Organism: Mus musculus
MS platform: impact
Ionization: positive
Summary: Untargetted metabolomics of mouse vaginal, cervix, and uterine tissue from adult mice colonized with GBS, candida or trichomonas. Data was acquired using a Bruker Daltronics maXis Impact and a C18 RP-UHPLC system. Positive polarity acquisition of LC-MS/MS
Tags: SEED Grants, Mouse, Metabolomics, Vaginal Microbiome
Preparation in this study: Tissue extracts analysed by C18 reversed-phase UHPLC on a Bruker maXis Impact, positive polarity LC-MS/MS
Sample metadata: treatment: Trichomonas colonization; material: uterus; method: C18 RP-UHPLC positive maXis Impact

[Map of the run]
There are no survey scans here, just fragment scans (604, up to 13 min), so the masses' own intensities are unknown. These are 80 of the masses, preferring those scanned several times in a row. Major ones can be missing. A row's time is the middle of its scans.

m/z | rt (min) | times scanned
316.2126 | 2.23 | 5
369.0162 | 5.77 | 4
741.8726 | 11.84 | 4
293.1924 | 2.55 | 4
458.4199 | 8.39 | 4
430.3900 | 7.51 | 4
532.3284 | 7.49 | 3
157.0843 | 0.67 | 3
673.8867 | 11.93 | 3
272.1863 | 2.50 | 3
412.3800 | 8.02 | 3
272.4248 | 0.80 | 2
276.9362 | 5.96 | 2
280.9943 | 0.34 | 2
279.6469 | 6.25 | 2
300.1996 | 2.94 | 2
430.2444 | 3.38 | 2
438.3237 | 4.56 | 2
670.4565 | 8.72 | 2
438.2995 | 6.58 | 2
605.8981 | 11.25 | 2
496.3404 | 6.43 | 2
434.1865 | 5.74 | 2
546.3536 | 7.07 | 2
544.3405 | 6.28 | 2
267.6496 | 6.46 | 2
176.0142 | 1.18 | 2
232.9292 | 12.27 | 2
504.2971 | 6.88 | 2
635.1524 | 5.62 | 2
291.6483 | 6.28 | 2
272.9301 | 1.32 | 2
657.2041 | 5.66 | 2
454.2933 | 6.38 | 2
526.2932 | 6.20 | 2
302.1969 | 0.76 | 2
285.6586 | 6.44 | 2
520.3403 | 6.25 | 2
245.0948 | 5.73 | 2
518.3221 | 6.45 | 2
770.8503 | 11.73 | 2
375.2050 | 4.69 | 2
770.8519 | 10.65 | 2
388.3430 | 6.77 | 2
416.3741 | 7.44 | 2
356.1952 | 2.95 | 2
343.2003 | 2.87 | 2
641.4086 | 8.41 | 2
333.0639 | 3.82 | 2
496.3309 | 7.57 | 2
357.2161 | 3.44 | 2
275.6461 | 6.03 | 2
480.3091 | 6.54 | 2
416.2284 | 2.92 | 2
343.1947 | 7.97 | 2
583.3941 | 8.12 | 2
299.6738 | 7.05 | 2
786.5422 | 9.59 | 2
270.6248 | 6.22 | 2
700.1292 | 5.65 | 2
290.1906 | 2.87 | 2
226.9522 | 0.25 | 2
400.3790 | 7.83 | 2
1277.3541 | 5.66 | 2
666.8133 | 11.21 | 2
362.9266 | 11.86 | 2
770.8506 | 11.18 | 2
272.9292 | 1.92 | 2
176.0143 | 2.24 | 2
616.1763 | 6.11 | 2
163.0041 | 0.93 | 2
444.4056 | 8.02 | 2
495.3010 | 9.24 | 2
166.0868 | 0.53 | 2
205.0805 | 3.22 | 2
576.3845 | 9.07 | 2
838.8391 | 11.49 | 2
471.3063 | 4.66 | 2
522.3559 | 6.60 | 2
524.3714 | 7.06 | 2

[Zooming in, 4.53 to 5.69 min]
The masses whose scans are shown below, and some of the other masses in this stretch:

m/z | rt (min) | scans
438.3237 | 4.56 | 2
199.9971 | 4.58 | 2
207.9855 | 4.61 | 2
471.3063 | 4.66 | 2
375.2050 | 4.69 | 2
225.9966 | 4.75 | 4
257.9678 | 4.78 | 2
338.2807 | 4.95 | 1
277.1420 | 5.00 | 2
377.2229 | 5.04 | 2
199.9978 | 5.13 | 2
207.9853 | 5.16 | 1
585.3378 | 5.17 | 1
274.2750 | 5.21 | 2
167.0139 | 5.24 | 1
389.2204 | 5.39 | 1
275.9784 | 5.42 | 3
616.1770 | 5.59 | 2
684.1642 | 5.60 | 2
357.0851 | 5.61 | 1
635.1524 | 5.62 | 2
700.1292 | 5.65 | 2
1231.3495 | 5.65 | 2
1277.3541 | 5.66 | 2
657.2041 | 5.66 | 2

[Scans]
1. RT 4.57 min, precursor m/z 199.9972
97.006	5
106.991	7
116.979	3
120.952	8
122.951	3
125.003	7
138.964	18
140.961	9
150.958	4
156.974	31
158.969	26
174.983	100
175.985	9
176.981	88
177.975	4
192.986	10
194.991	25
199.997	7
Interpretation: Likely inorganic or metal-containing ion.

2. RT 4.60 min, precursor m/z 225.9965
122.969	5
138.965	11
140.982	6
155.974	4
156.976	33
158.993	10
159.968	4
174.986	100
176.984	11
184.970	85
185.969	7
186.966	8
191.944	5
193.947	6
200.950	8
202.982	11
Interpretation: Likely inorganic or metal-containing ion.

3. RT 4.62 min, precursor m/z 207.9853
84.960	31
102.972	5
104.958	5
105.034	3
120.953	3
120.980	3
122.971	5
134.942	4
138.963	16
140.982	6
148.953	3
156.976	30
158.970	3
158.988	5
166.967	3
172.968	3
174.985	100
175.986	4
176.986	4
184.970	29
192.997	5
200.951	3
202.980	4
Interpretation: Likely inorganic or metal-containing ion.

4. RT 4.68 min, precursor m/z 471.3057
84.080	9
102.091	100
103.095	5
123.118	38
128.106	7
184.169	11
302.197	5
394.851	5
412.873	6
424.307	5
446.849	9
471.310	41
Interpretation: Likely formula C24H42N2O7 ([M+H]+, ion C24H43N2O7+).
Peak formulas, by exact mass: 84.080 C5H10N+ | 102.091 C5H12NO+ | 123.118 C9H15+ | 128.106 C7H14NO+ | 184.169 C11H22NO+ | 302.197 C15H28NO5+ | 471.310 precursor

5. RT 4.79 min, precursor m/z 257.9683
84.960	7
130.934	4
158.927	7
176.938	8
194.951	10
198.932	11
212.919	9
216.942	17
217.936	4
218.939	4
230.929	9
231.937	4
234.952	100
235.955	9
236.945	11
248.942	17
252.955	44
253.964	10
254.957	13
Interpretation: Likely inorganic or metal-containing ion.

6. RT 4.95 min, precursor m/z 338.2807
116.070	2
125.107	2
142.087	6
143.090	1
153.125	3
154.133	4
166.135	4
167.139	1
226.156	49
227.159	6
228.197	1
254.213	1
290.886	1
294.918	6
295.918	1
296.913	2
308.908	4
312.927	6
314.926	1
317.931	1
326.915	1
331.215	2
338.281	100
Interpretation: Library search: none. Ranked ion formulas (unconfirmed): C19H36N3O2+, score 0.10.

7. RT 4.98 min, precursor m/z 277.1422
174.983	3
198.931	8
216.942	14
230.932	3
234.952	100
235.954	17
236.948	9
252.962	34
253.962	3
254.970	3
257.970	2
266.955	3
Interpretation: Likely inorganic or metal-containing ion.

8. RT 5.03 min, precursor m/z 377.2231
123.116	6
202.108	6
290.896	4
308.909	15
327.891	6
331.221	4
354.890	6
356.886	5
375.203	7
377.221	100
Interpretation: Best ion formula, uncertain: C22H30N2NaO2+. This scan alone may not settle the call.

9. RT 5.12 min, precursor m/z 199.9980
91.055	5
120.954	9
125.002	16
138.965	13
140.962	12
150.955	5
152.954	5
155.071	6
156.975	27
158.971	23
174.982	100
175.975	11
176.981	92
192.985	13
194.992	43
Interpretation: Likely inorganic or metal-containing ion.

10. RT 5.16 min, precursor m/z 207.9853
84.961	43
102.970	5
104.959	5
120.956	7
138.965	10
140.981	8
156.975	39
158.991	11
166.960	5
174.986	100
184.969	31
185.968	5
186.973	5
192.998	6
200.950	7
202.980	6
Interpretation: Likely inorganic or metal-containing ion.

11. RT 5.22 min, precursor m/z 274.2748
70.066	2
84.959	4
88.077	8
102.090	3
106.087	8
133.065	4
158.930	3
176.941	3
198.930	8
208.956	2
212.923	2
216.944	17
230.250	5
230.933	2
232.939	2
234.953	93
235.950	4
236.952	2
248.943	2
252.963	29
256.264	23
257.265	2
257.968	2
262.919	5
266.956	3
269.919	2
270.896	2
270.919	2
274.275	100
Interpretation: Composition C16H36NO2+; not identified further. Much of the strong signal is not assigned to this ion.

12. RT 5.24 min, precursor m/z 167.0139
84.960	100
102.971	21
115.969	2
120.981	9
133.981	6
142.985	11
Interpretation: Likely inorganic or metal-containing ion.

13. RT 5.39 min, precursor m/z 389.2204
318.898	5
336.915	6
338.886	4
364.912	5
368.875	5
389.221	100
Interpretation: Best ion formula, uncertain: C23H30N2NaO2+. This scan alone may not settle the call.

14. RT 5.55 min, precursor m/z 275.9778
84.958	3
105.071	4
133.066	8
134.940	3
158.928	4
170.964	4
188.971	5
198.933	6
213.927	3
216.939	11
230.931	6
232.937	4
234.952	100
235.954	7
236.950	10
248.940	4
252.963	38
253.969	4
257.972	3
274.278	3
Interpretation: Likely inorganic or metal-containing ion.

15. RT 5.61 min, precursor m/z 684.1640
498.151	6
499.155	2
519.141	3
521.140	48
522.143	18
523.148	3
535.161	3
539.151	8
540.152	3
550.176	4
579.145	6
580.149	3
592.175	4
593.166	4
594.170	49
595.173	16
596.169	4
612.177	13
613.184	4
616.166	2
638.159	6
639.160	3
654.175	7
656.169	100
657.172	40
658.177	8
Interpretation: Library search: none. Ranked ion formulas (unconfirmed): C22H38NO21S+, score 0.31. Precursor loses CO to 656.169.

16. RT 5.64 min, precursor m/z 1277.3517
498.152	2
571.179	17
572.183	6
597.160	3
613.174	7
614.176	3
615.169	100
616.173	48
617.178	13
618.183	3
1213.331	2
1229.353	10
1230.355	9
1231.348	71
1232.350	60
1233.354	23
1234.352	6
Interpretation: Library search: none. No formula scored well. Precursor loses CH2O2 to 1231.348, CH4S to 1229.353.

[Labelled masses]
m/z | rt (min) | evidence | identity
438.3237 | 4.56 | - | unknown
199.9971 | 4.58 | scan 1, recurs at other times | probably an inorganic or metal-containing ion (perhaps background, or a peak's tail)
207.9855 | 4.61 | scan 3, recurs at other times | probably an inorganic or metal-containing ion (perhaps background, or a peak's tail)
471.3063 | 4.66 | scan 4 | probably C24H42N2O7 [M+H]+
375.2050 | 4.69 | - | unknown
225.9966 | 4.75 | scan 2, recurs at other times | probably an inorganic or metal-containing ion (perhaps background, or a peak's tail)
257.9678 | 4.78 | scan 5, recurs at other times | probably an inorganic or metal-containing ion (perhaps background, or a peak's tail)
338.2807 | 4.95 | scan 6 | unknown
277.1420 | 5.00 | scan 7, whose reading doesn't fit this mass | unknown
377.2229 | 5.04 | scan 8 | tentatively C22H30N2NaO2+
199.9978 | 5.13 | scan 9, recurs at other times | probably an inorganic or metal-containing ion (perhaps background, or a peak's tail)
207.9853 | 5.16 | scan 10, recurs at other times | probably an inorganic or metal-containing ion (perhaps background, or a peak's tail)
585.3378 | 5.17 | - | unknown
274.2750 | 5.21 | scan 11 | probably C16H36NO2+ (the spectrum may be mixed)
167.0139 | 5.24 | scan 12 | probably an inorganic or metal-containing ion
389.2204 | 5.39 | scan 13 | tentatively C23H30N2NaO2+
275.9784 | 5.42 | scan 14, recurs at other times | probably an inorganic or metal-containing ion (perhaps background, or a peak's tail)
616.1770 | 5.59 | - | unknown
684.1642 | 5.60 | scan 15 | unknown
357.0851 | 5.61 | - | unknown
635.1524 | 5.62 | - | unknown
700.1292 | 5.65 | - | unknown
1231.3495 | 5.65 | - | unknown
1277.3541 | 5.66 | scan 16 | unknown
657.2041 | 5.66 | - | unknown